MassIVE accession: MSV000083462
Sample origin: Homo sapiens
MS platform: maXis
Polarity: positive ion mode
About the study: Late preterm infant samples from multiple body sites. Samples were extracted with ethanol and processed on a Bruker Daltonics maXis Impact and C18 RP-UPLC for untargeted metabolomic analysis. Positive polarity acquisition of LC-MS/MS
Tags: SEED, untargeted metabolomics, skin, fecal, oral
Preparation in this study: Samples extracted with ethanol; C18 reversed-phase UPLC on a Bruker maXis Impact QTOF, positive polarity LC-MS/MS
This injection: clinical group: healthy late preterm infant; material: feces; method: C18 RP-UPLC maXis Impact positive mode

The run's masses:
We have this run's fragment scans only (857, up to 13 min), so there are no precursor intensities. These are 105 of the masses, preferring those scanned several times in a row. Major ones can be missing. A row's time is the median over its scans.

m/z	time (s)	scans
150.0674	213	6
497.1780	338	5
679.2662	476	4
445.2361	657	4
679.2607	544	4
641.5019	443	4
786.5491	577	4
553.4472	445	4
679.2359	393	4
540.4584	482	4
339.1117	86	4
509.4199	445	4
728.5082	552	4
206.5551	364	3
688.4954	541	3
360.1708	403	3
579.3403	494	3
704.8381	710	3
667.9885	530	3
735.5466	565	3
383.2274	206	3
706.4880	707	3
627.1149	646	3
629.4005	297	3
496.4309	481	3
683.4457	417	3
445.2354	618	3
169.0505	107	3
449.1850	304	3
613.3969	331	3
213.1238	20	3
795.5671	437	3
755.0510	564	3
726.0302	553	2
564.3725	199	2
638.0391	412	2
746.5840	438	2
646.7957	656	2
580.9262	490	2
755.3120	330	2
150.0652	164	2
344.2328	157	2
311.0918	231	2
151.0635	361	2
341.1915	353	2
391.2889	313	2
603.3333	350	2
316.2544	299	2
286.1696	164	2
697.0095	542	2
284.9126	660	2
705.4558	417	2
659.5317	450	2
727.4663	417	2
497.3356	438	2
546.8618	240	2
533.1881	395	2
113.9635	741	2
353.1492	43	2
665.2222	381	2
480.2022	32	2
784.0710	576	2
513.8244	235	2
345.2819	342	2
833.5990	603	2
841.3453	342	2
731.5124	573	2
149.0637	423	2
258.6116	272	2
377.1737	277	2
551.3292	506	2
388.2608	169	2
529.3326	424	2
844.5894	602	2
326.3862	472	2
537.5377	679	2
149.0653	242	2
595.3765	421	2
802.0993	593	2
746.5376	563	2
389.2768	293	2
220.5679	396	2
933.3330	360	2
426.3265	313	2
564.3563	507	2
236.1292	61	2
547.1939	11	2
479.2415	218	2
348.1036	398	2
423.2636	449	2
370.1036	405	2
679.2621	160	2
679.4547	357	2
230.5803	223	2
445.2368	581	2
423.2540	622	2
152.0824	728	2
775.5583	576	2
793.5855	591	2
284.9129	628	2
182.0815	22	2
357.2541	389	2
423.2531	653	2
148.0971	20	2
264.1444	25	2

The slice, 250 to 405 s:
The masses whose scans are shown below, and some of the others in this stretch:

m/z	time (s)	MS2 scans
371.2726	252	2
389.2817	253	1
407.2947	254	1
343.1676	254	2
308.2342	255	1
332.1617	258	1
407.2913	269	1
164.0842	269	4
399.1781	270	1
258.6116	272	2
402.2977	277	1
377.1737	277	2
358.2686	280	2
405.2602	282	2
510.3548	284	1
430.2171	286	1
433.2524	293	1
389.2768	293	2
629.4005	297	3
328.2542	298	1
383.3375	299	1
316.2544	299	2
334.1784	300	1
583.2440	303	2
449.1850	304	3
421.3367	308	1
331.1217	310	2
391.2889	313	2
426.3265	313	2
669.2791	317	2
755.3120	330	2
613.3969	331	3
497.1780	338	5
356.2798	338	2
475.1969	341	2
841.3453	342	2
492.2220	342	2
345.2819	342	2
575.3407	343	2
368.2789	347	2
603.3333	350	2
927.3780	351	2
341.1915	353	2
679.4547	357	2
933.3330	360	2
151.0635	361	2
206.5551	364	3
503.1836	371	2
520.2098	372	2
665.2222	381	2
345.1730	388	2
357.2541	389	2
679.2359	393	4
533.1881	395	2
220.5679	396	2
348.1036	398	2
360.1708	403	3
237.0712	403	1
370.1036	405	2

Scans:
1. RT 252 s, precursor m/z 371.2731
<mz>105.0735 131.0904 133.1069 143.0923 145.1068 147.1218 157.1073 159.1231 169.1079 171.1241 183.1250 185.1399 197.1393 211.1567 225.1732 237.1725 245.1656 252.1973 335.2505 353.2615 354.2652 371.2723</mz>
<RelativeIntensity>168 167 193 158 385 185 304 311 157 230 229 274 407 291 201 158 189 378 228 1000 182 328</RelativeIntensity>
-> Precursor loses H2O to 353.2615, 2 H2O to 335.2505.

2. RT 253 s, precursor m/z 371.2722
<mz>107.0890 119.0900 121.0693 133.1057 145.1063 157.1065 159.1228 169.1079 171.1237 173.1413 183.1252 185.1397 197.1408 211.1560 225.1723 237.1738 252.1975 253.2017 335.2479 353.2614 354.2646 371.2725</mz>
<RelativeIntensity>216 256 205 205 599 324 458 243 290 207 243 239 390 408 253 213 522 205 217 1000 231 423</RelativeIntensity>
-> Precursor loses H2O to 353.2614, 2 H2O to 335.2479.

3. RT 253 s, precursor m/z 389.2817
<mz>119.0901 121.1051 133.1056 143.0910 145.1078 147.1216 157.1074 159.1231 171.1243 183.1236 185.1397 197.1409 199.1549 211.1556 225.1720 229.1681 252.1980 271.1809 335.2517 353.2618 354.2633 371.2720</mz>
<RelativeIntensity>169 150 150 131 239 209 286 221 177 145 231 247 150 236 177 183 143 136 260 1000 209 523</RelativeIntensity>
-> Tentative formulas, best first: C23H37N2O3+, score 0.58. If right, neutral C23H36N2O3, [M+H]+. Assuming C23H37N2O3+: assigned product ions: 371.2720 C23H35N2O2+, 353.2618 C23H33N2O+, 335.2517 C23H31N2+, 271.1809 C17H23N2O+, 252.1980 C15H26NO2+, 229.1681 C15H21N2+. Precursor loses H2O to 371.2720, 2 H2O to 353.2618, 3 H2O to 335.2517.

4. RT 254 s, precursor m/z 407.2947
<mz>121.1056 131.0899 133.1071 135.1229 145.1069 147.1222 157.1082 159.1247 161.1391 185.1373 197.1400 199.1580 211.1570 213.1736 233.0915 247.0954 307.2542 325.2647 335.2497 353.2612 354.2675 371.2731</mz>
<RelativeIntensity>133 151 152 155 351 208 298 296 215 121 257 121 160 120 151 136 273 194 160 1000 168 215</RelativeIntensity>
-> Precursor loses 2 H2O to 371.2731, 3 H2O to 353.2612. Fragments with one fitting formula: 161.1391 C6H17N4O+.

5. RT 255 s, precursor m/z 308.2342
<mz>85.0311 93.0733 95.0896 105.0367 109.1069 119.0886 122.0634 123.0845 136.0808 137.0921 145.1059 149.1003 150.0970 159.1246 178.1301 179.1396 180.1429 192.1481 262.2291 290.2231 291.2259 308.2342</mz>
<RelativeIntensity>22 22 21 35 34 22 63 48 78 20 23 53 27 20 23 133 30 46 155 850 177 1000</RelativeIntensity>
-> Tentative formulas, best first: C17H30N3O2+, score 0.51. If right, neutral C17H29N3O2, [M+H]+. Assuming C17H30N3O2+: peaks explained: 290.2231 C17H28N3O+, 262.2291 C16H28N3+, 192.1481 C11H18N3+. Precursor loses H2O to 290.2231, CH2O2 to 262.2291.

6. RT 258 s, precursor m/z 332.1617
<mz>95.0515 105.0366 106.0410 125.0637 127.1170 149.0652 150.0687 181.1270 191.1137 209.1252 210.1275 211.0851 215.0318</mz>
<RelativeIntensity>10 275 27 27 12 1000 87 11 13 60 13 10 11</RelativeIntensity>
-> The ion is C16H27ClNO4+. A better scan would help confirm this. Some main peaks are unassigned, so the spectrum may be mixed.

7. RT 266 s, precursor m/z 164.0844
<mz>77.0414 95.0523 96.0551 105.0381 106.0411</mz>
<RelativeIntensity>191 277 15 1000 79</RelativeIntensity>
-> Tentative formulas, best first: C5H14N3OS+, score 0.09.

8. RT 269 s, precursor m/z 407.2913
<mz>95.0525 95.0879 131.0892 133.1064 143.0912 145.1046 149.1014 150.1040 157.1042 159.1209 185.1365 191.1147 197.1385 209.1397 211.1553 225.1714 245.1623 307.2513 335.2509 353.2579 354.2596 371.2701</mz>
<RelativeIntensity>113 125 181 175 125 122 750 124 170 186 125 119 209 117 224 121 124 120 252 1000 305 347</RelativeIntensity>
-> Precursor loses 2 H2O to 371.2701, 3 H2O to 353.2579.

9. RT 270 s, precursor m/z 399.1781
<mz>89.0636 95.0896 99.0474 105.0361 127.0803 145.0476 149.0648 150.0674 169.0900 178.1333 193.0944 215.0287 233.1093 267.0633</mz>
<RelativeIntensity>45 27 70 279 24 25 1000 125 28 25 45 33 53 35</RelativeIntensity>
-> Tentative composition C23H27O6+. A better scan would help confirm this. Some main peaks are unassigned, so the spectrum may be mixed.

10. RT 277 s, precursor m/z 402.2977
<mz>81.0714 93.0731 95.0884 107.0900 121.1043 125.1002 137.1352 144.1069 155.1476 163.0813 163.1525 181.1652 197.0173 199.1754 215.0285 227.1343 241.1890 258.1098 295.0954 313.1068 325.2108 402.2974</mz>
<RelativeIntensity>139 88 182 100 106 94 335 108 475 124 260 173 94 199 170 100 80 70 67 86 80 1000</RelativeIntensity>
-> Fragments with one fitting formula: 81.0714 C6H9+.

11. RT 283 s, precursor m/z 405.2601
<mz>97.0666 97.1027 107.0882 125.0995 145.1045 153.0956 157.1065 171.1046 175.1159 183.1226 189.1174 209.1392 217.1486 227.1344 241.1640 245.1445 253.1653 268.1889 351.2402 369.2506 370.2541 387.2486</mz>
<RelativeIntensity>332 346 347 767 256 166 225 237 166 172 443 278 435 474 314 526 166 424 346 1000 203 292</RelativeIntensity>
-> Precursor loses H2O to 387.2486. Fragments with one fitting formula: 97.1027 C7H13+, 97.0666 C6H9O+.

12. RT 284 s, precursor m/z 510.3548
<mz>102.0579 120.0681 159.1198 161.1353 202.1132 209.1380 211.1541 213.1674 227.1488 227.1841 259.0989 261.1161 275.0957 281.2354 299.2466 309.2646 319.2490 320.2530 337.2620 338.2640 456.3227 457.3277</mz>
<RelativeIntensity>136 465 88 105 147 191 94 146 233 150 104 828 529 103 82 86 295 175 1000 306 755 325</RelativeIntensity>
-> Precursor loses 3 H2O to 456.3227.

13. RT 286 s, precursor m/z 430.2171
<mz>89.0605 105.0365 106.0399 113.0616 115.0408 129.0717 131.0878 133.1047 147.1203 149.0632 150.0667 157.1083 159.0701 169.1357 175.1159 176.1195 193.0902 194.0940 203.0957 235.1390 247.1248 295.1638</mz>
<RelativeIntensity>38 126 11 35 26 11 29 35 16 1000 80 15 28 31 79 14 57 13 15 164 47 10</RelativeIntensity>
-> Tentative formulas, best first: C23H32N3O3S+, score 0.25.

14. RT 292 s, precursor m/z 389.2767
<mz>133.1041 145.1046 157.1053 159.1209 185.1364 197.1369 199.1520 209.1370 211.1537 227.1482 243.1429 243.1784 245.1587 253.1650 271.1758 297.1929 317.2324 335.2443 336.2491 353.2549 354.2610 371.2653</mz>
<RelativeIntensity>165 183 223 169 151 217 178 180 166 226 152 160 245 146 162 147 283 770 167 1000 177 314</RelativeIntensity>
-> Precursor loses H2O to 371.2653, 2 H2O to 353.2549, 3 H2O to 335.2443.

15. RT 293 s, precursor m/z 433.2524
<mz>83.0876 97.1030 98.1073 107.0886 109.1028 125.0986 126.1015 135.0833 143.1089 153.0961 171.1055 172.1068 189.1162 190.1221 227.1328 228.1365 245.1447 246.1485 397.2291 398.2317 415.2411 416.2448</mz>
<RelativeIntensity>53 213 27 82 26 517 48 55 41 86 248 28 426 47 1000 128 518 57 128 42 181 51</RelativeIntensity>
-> Precursor loses H2O to 415.2411, 2 H2O to 397.2291. Fragments with one fitting formula: 97.1030 C7H13+.

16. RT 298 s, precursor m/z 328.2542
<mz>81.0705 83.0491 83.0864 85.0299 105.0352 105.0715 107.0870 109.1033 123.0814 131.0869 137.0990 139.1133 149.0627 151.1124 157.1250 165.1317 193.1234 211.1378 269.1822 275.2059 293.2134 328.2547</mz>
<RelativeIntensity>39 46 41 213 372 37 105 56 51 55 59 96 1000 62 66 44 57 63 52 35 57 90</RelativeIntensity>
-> Fragments with one fitting formula: 107.0870 C8H11+, 85.0299 C4H5O2+.

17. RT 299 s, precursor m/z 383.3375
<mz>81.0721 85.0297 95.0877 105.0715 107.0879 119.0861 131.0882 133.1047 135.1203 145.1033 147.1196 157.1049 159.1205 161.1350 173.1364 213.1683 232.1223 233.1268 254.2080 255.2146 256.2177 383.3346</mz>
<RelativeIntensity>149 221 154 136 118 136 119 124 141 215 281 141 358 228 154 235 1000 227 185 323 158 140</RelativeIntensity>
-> Fragments with one fitting formula: 85.0297 C4H5O2+.

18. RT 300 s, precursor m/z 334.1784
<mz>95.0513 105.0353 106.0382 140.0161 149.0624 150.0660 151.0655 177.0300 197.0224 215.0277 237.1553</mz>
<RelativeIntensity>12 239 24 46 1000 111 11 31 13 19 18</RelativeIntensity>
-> Tentative composition C14H28N3O4S+. The call may need more than this one scan. (p = 0.62).
Peaks:
  m/z 140.0161 C6H6NOS+
  m/z 149.0624 C6H13O2S+ (loss of C8H15N3O2)

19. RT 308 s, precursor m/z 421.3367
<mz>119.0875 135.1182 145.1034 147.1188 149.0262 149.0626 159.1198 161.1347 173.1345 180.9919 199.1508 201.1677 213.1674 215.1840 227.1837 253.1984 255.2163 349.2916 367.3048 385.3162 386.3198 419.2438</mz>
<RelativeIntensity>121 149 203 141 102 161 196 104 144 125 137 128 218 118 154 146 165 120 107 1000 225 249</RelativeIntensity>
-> Tentative composition C26H45O4+. Another ion of the same compound would help confirm this. Some main peaks are unassigned, so the spectrum may be mixed.

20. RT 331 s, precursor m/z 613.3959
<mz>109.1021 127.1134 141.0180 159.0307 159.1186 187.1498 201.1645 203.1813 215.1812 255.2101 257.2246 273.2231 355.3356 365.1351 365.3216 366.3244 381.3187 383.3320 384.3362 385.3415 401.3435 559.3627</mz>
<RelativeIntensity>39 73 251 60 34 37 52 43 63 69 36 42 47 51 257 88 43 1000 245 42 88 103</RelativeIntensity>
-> Ion C33H57O10+, likely [M+H]+ of C33H56O10; structure open. (p = 0.95).
Peaks:
  m/z 127.1134 C8H15O+
  m/z 141.0180 C6H5O4+
  m/z 201.1645 C15H21+
  m/z 203.1813 C15H23+
  m/z 215.1812 C16H23+
  m/z 255.2101 C19H27+
  m/z 273.2231 C19H29O+
  m/z 355.3356 C26H43+
  m/z 383.3320 C27H43O+
  m/z 401.3435 C27H45O2+
  m/z 559.3627 C33H51O7+ (loss of 3 H2O)

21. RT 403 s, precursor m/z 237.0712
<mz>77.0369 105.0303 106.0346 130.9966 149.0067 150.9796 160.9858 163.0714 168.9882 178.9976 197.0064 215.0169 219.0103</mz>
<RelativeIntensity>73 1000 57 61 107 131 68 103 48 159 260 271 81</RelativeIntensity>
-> Tentative formulas, best first: C7H13N2O7+, score 0.10. Precursor loses C2H2O3 to 163.0714, C5H8O4 to 105.0303.

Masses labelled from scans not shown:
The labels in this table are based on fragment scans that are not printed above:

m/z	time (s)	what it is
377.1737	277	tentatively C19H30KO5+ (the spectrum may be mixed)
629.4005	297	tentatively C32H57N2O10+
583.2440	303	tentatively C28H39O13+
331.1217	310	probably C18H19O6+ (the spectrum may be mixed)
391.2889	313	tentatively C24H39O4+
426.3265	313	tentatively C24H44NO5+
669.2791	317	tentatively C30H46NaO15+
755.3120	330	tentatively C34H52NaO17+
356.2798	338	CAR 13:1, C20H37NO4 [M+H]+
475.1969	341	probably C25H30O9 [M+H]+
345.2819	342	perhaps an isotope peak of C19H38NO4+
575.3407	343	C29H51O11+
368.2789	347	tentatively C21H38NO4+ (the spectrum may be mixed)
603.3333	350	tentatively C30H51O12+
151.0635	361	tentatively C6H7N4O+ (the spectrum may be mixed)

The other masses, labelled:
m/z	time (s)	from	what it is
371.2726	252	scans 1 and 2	unknown
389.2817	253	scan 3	unknown
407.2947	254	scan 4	unknown
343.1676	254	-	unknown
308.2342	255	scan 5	unknown
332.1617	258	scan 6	probably C16H27ClNO4+ (the spectrum may be mixed)
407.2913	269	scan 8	unknown
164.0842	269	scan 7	unknown
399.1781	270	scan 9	tentatively C23H27O6+ (the spectrum may be mixed)
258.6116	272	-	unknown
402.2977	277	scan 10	unknown
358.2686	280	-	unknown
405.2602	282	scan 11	unknown
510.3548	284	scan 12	unknown
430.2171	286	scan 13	unknown
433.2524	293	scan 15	unknown
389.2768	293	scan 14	unknown
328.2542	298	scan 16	unknown
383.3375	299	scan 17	unknown
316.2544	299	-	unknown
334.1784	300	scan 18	tentatively C14H28N3O4S+
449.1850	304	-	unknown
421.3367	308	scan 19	tentatively C26H45O4+ (the spectrum may be mixed)
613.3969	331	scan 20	probably C33H56O10 [M+H]+
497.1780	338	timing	probably [M+Na]+ of the molecule that gives 475.1969 (C25H30O9)
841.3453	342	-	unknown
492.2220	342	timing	probably [M+NH4]+ of the molecule that gives 475.1969 (C25H30O9)
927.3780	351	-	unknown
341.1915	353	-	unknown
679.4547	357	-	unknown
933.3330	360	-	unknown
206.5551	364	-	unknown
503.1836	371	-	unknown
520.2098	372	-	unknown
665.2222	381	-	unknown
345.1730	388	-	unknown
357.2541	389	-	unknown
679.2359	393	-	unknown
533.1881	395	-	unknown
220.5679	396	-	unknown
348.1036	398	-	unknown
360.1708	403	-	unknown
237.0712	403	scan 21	unknown
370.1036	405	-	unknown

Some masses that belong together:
- At 341 s, 3 masses probably come from one molecule, C25H30O9: 475.1969 [M+H]+, 497.1780 [M+Na]+ and 492.2220 [M+NH4]+.